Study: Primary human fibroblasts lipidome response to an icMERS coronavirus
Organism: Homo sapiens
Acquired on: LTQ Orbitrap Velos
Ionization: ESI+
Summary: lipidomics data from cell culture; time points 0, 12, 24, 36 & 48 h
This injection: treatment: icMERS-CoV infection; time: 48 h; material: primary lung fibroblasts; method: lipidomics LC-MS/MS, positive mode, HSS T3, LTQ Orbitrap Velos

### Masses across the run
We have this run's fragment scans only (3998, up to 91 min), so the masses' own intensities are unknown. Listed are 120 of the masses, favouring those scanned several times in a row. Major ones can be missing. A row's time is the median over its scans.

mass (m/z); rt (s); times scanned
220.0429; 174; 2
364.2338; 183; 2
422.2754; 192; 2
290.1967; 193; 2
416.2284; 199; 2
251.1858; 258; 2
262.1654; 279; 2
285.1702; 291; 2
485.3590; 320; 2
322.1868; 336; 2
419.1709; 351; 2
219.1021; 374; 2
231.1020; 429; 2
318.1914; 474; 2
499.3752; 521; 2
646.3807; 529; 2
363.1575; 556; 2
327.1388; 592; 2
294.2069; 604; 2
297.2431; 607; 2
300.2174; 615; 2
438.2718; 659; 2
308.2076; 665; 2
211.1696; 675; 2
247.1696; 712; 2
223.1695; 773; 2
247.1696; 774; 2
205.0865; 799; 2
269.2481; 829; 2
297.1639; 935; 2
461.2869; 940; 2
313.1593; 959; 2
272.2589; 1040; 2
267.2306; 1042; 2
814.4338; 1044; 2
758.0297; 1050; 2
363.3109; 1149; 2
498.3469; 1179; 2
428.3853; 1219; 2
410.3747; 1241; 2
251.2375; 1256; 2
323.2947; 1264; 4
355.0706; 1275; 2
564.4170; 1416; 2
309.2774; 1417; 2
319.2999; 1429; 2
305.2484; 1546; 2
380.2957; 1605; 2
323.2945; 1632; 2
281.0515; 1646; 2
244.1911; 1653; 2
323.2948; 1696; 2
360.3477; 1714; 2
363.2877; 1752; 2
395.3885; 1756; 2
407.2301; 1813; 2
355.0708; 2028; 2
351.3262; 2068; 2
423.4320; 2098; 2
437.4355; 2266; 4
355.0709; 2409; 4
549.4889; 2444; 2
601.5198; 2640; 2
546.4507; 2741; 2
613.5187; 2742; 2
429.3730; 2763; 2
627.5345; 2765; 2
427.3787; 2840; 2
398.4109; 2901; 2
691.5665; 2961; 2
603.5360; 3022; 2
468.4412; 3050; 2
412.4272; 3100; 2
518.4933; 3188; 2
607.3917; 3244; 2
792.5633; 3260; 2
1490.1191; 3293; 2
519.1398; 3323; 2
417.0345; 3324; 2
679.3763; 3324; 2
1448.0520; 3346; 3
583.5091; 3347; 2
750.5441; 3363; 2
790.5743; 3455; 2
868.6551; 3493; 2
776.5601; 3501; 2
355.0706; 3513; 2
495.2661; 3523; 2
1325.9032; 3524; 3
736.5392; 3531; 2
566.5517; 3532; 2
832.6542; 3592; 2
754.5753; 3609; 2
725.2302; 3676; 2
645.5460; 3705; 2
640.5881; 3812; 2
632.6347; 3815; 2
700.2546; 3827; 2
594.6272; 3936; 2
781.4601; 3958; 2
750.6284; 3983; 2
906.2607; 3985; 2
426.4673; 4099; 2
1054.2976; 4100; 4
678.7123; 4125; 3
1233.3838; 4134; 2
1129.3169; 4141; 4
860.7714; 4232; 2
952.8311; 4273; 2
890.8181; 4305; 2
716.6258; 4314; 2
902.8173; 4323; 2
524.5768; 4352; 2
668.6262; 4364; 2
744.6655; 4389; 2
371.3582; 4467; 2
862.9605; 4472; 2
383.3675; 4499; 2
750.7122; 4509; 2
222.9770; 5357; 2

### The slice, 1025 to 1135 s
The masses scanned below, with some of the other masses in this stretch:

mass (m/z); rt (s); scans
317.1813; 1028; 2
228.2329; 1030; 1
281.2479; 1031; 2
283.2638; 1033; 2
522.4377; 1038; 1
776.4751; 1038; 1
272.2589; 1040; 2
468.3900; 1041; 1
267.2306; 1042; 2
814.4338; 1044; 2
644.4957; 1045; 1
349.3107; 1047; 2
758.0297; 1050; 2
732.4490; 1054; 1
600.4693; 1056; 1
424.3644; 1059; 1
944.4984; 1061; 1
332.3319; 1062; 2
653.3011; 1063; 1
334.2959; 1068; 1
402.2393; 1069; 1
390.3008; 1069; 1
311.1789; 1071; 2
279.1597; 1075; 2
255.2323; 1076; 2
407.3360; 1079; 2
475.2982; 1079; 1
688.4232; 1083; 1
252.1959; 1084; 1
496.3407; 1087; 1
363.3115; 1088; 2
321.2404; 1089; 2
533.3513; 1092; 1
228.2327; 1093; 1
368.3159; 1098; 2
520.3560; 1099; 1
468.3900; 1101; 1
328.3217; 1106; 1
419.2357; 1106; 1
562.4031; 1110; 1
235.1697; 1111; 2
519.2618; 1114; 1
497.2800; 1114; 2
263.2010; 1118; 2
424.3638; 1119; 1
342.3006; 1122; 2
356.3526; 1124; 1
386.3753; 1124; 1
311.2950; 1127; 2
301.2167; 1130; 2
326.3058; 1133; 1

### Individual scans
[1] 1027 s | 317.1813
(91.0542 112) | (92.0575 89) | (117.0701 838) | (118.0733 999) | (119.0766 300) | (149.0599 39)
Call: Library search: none. No confident formula. Fragments with one fitting formula: 117.0701 C9H9+, 91.0542 C7H7+.

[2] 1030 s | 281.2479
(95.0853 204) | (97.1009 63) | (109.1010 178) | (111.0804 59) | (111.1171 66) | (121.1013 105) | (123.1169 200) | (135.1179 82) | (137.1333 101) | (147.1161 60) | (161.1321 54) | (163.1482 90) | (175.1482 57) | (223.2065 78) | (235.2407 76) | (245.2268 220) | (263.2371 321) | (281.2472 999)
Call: The ion is C18H33O2+.
Peaks:
  95.0853: C7H11+
  97.1009: C7H13+
  109.1010: C8H13+
  111.0804: C7H11O+
  111.1171: C8H15+
  121.1013: C9H13+
  123.1169: C9H15+
  135.1179: C10H15+
  137.1333: C10H17+
  147.1161: C11H15+
  163.1482: C12H19+
  223.2065: C15H27O+ (loss of C3H6O)
  245.2268: C18H29+ (loss of 2 H2O)
  263.2371: C18H31O+ (loss of H2O)
  281.2472: C18H33O2+ precursor

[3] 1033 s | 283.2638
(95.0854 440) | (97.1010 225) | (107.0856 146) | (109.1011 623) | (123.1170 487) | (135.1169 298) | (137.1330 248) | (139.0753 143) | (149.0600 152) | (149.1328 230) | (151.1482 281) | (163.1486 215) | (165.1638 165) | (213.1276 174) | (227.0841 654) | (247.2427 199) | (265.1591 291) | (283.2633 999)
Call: Likely formula C18H34O2 ([M+H]+, ion C18H35O2+).
Peaks:
  95.0854: C7H11+
  97.1010: C7H13+
  107.0856: C8H11+
  109.1011: C8H13+
  123.1170: C9H15+
  135.1169: C10H15+
  137.1330: C10H17+
  149.1328: C11H17+
  151.1482: C11H19+
  165.1638: C12H21+
  247.2427: C18H31+ (loss of 2 H2O)
  283.2633: C18H35O2+ precursor

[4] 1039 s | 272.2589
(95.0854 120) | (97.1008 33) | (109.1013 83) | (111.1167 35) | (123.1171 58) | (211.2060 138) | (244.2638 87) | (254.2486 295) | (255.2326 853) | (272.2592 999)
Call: Likely formula C16H33NO2 ([M+H]+, ion C16H34NO2+). Likely class: Organonitrogen compounds.
Peaks:
  95.0854: C7H11+
  109.1013: C8H13+
  111.1167: C8H15+
  123.1171: C9H15+
  211.2060: C14H27O+ (loss of C2H7NO)
  244.2638: C15H34NO+ (loss of CO)
  254.2486: C16H32NO+ (loss of H2O)
  255.2326: C16H31O2+ (loss of NH3)
  272.2592: C16H34NO2+ precursor

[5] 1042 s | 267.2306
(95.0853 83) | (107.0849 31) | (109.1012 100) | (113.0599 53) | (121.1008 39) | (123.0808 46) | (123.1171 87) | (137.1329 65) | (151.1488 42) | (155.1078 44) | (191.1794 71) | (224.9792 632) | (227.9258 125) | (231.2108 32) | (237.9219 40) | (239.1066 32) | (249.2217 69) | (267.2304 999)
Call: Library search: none. No confident formula. Fragments with one fitting formula: 151.1488 C11H19+, 137.1329 C10H17+, 123.1171 C9H15+, 123.0808 C8H11O+, 121.1008 C9H13+, 113.0599 C6H9O2+, 109.1012 C8H13+, 95.0853 C7H11+.

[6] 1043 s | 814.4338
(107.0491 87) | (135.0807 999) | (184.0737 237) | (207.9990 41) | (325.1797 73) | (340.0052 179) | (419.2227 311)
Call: [M+NH4]+ of C51H56O8; a weak lead is CC(C)(c1ccc(O)cc1)c1ccc(OCC(O)COc2ccc(C(C)(C)c3ccc(OCC(O)COc4ccc(C(C)(C)c5ccc(O)cc5)cc4)cc3)cc2)cc1 or something close to it. Likely class: Benzene and substituted derivatives.
Peaks:
  107.0491: C7H7O+
  135.0807: C9H11O+
  325.1797: C21H25O3+
  419.2227: C27H31O4+
Candidates for C51H56O8 [M+NH4]+, with the chance of each:
  CC(C)(c1ccc(O)cc1)c1ccc(OCC(O)COc2ccc(C(C)(C)c3ccc(OCC(O)COc4ccc(C(C)(C)c5ccc(O)cc5)cc4)cc3)cc2)cc1, p=0.41
  none of these, p=0.59

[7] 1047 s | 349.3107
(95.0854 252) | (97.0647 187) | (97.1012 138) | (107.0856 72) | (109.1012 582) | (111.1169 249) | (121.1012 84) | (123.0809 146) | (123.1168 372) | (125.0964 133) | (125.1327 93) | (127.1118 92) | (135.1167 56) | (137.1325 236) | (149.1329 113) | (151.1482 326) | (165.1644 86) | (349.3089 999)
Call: The ion is C23H41O2+.
Peaks:
  95.0854: C7H11+
  97.0647: C6H9O+
  97.1012: C7H13+
  107.0856: C8H11+
  109.1012: C8H13+
  111.1169: C8H15+
  121.1012: C9H13+
  123.0809: C8H11O+
  123.1168: C9H15+
  125.0964: C8H13O+
  125.1327: C9H17+
  127.1118: C8H15O+
  135.1167: C10H15+
  137.1325: C10H17+
  149.1329: C11H17+
  151.1482: C11H19+
  165.1644: C12H21+
  349.3089: C23H41O2+ precursor

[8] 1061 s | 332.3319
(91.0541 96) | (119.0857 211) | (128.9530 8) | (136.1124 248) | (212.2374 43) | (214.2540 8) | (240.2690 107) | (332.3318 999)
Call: The ion is C23H42N+.
Peaks:
  91.0541: C7H7+
  119.0857: C9H11+
  136.1124: C9H14N+
  212.2374: C14H30N+
  240.2690: C16H34N+ (loss of C7H8)
  332.3318: C23H42N+ precursor

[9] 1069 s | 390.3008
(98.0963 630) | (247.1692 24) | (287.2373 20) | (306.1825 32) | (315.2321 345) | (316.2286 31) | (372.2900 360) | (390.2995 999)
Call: Likely formula C24H39NO3 ([M+H]+, ion C24H40NO3+).
Peaks:
  98.0963: C6H12N+
  315.2321: C21H31O2+ (loss of C3H9NO)
  316.2286: C20H30NO2+ (loss of C4H10O)
  372.2900: C24H38NO2+ (loss of H2O)
  390.2995: C24H40NO3+ precursor

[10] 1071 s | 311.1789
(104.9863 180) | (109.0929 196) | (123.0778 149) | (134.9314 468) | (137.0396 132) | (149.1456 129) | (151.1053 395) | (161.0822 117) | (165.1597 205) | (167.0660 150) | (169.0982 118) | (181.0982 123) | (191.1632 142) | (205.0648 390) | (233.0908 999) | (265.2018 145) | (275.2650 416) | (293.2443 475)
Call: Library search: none. No confident formula.

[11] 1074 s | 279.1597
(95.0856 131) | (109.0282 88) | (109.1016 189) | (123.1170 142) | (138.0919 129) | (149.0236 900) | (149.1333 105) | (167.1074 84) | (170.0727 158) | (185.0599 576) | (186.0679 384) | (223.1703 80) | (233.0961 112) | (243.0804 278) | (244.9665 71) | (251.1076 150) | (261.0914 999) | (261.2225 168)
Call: Tentative composition C16H23O4+.

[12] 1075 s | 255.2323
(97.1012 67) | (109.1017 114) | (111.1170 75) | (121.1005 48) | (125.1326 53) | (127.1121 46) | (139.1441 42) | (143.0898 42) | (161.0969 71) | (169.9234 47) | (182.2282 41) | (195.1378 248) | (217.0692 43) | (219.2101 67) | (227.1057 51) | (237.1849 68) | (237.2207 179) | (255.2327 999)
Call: Likely formula C16H30O2 ([M+H]+, ion C16H31O2+).

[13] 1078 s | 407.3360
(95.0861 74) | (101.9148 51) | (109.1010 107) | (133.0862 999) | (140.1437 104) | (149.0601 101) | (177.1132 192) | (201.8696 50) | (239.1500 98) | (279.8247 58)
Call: Likely formula C22H46O6 ([M+H]+, ion C22H47O6+). Likely class: Organooxygen compounds.
Peaks:
  95.0861: C7H11+
  109.1010: C8H13+
  239.1500: C10H23O6+

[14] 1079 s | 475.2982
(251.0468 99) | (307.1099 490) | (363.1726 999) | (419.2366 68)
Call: Likely formula C28H43O4P ([M+H]+, ion C28H44O4P+). Likely class: Organic phosphoric acids and derivatives.
Peaks:
  251.0468: C12H12O4P+
  307.1099: C16H20O4P+
  363.1726: C20H28O4P+
  419.2366: C24H36O4P+ (loss of C4H8)
Candidates for C28H43O4P [M+H]+, with the chance of each:
  bis(2,4-ditert-butylphenyl) hydrogen phosphate, CC(C)(C)c1ccc(OP(=O)(O)Oc2ccc(C(C)(C)C)cc2C(C)(C)C)c(C(C)(C)C)c1, p=0.35
  none of these, p=0.65

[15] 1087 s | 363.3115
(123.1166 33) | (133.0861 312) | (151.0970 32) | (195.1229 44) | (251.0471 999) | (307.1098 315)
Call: Tentative composition C20H43O5+. Much of the strong signal is not assigned to this ion.

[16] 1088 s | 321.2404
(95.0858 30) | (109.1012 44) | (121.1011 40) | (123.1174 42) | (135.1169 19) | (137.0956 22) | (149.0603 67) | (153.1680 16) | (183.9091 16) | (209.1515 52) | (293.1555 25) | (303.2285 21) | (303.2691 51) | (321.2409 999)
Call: Tentative composition C18H34NaO3+.
Peaks:
  95.0858: C7H11+
  109.1012: C8H13+
  121.1011: C9H13+
  123.1174: C9H15+
  135.1169: C10H15+
  137.0956: C9H13O+
  209.1515: C11H22NaO2+
  303.2285: C18H32NaO2+ (loss of H2O)
  321.2409: C18H34NaO3+ precursor

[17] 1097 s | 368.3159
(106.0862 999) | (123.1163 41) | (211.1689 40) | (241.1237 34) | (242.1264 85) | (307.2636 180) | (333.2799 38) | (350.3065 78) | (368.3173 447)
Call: A weak lead: FA 18:2 amide of diethanolamine, C22H41NO3, [M+H]+.
Peaks:
  106.0862: C4H12NO2+
  123.1163: C9H15+
  307.2636: C20H35O2+ (loss of C2H7NO)
  350.3065: C22H40NO2+ (loss of H2O)
  368.3173: C22H42NO3+ precursor

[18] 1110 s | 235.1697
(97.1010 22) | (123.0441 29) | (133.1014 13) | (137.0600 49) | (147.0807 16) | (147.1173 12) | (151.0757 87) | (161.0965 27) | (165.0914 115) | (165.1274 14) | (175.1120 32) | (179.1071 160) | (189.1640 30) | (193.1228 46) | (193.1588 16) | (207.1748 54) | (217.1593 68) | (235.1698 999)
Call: Likely formula C15H22O2 ([M+H]+, ion C15H23O2+).
Peaks:
  97.1010: C7H13+
  123.0441: C7H7O2+
  133.1014: C10H13+
  137.0600: C8H9O2+ (loss of C7H14)
  147.0807: C10H11O+ (loss of C5H12O)
  147.1173: C11H15+ (loss of C4H8O2)
  151.0757: C9H11O2+ (loss of C6H12)
  161.0965: C11H13O+ (loss of C4H10O)
  165.0914: C10H13O2+ (loss of C5H10)
  165.1274: C11H17O+ (loss of C4H6O)
  175.1120: C12H15O+ (loss of C3H8O)
  179.1071: C11H15O2+ (loss of C4H8)
  189.1640: C14H21+ (loss of CH2O2)
  193.1228: C12H17O2+ (loss of C3H6)
  193.1588: C13H21O+ (loss of C2H2O)
  207.1748: C14H23O+ (loss of CO)
  217.1593: C15H21O+ (loss of H2O)
  235.1698: C15H23O2+ precursor

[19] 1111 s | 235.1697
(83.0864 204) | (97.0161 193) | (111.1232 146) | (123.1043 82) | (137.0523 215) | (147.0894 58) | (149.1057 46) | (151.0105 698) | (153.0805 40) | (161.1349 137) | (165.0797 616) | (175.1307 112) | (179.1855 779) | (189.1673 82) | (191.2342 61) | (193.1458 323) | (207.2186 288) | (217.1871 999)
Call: The ion is C15H23O2+. This scan alone may not settle the call. Much of the strong signal is not assigned to this ion.

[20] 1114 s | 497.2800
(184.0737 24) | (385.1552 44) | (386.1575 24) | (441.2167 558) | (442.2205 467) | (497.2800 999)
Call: [M+Na]+ of C28H43O4P; best candidate, uncertain: bis(2,4-ditert-butylphenyl) hydrogen phosphate, CC(C)(C)c1ccc(OP(=O)(O)Oc2ccc(C(C)(C)C)cc2C(C)(C)C)c(C(C)(C)C)c1. Likely class: Organic phosphoric acids and derivatives. Another ion of the same compound would help confirm this.
Peaks:
  385.1552: C20H27NaO4P+
  441.2167: C24H35NaO4P+ (loss of C4H8)
  497.2800: C28H43NaO4P+ precursor

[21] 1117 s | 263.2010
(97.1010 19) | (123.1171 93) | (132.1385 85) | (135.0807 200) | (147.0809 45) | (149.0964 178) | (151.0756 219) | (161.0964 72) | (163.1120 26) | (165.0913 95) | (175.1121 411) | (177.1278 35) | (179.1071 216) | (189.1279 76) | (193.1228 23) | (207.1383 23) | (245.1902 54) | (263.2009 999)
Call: The ion is C17H27O2+.
Peaks:
  97.1010: C7H13+
  123.1171: C9H15+
  135.0807: C9H11O+
  147.0809: C10H11O+
  149.0964: C10H13O+
  151.0756: C9H11O2+
  161.0964: C11H13O+
  163.1120: C11H15O+
  165.0913: C10H13O2+ (loss of C7H14)
  175.1121: C12H15O+ (loss of C5H12O)
  177.1278: C12H17O+ (loss of C5H10O)
  179.1071: C11H15O2+ (loss of C6H12)
  189.1279: C13H17O+ (loss of C4H10O)
  193.1228: C12H17O2+ (loss of C5H10)
  207.1383: C13H19O2+ (loss of C4H8)
  245.1902: C17H25O+ (loss of H2O)
  263.2009: C17H27O2+ precursor

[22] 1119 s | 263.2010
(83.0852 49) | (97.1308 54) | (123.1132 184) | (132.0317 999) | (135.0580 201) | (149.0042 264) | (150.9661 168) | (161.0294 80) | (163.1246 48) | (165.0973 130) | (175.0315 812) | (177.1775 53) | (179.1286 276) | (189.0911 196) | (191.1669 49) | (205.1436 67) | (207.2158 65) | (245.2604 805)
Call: The ion is C17H27O2+. This scan alone may not settle the call. Much of the strong signal is not assigned to this ion.

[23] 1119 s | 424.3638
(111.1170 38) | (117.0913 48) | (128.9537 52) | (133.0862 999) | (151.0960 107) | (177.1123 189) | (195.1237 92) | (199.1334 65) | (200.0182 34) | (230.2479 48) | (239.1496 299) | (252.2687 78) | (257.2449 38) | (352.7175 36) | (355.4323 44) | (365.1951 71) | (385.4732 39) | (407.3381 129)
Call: [M+NH4]+ of C22H46O6: Laureth-5, CCCCCCCCCCCCOCCOCCOCCOCCOCCO, or an isomer much like it. Likely class: Organooxygen compounds.
Peaks:
  117.0913: C6H13O2+
  151.0960: C6H15O4+
  195.1237: C8H19O5+
  199.1334: C11H19O3+
  230.2479: C14H32NO+
  239.1496: C10H23O6+
  407.3381: C22H47O6+ (loss of NH3)
Candidates for C22H46O6 [M+NH4]+, with the chance of each:
  Laureth-5, CCCCCCCCCCCCOCCOCCOCCOCCOCCO, p=0.43
  none of these, p=0.57

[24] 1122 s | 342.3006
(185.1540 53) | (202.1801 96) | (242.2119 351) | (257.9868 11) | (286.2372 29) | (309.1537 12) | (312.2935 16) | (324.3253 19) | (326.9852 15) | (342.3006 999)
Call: Likely formula C20H39NO3 ([M+H]+, ion C20H40NO3+).
Peaks:
  185.1540: C11H21O2+
  202.1801: C11H24NO2+
  242.2119: C14H28NO2+
  286.2372: C16H32NO3+ (loss of C4H8)
  342.3006: C20H40NO3+ precursor
Candidates for C20H39NO3 [M+H]+, with the chance of each:
  CCCCCCCCC(=O)OCCN1C(C)(C)CC(O)CC1(C)C (in silico), p=0.15
  none of these, p=0.85

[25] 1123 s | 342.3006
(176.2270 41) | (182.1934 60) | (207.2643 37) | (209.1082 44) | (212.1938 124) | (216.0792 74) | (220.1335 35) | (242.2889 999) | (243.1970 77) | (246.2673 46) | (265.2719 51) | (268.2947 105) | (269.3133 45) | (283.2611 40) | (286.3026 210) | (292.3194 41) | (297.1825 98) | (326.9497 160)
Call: Tentative composition C20H40NO3+. Much of the strong signal is not assigned to this ion.

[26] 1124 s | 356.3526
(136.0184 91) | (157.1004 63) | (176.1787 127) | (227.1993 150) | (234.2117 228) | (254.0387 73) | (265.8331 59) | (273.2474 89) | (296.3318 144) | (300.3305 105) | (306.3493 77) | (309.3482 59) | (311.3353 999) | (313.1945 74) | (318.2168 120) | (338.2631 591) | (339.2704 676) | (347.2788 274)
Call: Tentative composition C22H46NO2+. Much of the strong signal is not assigned to this ion.

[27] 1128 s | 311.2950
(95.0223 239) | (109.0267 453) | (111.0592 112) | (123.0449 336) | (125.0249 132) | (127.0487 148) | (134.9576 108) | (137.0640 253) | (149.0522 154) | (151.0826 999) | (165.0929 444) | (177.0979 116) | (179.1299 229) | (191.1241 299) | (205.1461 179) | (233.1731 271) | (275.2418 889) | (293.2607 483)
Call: Tentative composition C20H39O2+. Much of the strong signal is not assigned to this ion.

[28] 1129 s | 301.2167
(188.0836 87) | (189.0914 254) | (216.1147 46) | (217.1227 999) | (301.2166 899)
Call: The ion is C20H29O2+.
Peaks:
  189.0914: C12H13O2+
  217.1227: C14H17O2+ (loss of C6H12)
  301.2166: C20H29O2+ precursor

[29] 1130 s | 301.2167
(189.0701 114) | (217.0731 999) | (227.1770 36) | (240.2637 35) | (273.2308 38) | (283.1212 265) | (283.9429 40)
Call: The ion is C20H29O2+. This scan alone may not settle the call. Much of the strong signal is not assigned to this ion.

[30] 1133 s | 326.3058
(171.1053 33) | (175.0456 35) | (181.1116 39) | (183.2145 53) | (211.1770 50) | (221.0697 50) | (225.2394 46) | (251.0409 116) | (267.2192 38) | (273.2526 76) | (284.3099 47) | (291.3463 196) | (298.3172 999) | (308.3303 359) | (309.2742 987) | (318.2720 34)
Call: Tentative composition C20H40NO2+. Much of the strong signal is not assigned to this ion.

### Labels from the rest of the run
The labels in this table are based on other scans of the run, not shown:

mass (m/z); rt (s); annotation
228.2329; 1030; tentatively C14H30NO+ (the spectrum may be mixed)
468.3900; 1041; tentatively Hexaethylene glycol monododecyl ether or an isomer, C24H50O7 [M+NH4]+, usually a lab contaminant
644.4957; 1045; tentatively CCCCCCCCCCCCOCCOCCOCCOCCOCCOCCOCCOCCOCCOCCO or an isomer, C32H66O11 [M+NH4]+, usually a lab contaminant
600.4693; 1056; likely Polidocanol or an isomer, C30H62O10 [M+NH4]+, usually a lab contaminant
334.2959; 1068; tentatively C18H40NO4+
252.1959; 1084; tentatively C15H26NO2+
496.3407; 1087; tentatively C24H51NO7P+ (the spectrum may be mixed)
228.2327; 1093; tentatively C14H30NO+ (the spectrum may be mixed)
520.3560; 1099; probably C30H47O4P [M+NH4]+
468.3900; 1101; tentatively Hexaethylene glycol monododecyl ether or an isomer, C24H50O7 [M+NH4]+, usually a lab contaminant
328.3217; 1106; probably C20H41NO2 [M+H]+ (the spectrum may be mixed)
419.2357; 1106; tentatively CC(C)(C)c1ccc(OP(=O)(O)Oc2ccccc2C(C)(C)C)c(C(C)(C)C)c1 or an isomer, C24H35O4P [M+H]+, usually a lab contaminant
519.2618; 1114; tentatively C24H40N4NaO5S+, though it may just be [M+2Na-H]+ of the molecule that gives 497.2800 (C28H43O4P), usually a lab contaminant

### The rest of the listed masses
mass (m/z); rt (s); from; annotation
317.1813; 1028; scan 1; not assigned
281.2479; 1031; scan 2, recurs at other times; C18H33O2+ (perhaps background, or a peak's tail)
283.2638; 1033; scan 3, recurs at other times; probably C18H34O2 [M+H]+ (perhaps background, or a peak's tail)
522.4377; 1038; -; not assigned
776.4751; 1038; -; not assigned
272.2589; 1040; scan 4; probably C16H33NO2 [M+H]+
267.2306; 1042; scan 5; not assigned
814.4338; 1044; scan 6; tentatively CC(C)(c1ccc(O)cc1)c1ccc(OCC(O)COc2ccc(C(C)(C)c3ccc(OCC(O)COc4ccc(C(C)(C)c5ccc(O)cc5)cc4)cc3)cc2)cc1 or an isomer, C51H56O8 [M+NH4]+, usually a lab contaminant
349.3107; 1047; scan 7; C23H41O2+
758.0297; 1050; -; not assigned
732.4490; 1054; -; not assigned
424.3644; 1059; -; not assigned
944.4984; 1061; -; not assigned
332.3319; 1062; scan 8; C23H42N+
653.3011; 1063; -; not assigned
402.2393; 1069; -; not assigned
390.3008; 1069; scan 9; probably C24H39NO3 [M+H]+
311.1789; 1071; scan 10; not assigned
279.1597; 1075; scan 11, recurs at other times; tentatively C16H23O4+ (perhaps background, or a peak's tail)
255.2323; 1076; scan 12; probably C16H30O2 [M+H]+
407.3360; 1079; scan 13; probably C22H46O6 [M+H]+
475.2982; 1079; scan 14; probably C28H43O4P [M+H]+
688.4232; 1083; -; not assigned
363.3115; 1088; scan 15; tentatively C20H43O5+ (the spectrum may be mixed)
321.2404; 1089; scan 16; tentatively C18H34NaO3+
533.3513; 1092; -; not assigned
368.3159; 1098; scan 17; tentatively FA 18:2 amide of diethanolamine, C22H41NO3 [M+H]+, usually a lab contaminant
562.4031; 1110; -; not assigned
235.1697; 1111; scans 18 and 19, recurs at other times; probably C15H22O2 [M+H]+ (perhaps background, or a peak's tail)
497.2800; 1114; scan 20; tentatively bis(2,4-ditert-butylphenyl) hydrogen phosphate, C28H43O4P [M+Na]+, usually a lab contaminant
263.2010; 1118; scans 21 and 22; C17H27O2+
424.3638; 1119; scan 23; Laureth-5 or an isomer, C22H46O6 [M+NH4]+, usually a lab contaminant
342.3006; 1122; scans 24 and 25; probably C20H39NO3 [M+H]+
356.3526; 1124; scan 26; tentatively C22H46NO2+ (the spectrum may be mixed)
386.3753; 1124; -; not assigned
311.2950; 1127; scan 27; tentatively C20H39O2+ (the spectrum may be mixed)
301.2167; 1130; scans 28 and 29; C20H29O2+
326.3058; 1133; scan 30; tentatively C20H40NO2+ (the spectrum may be mixed)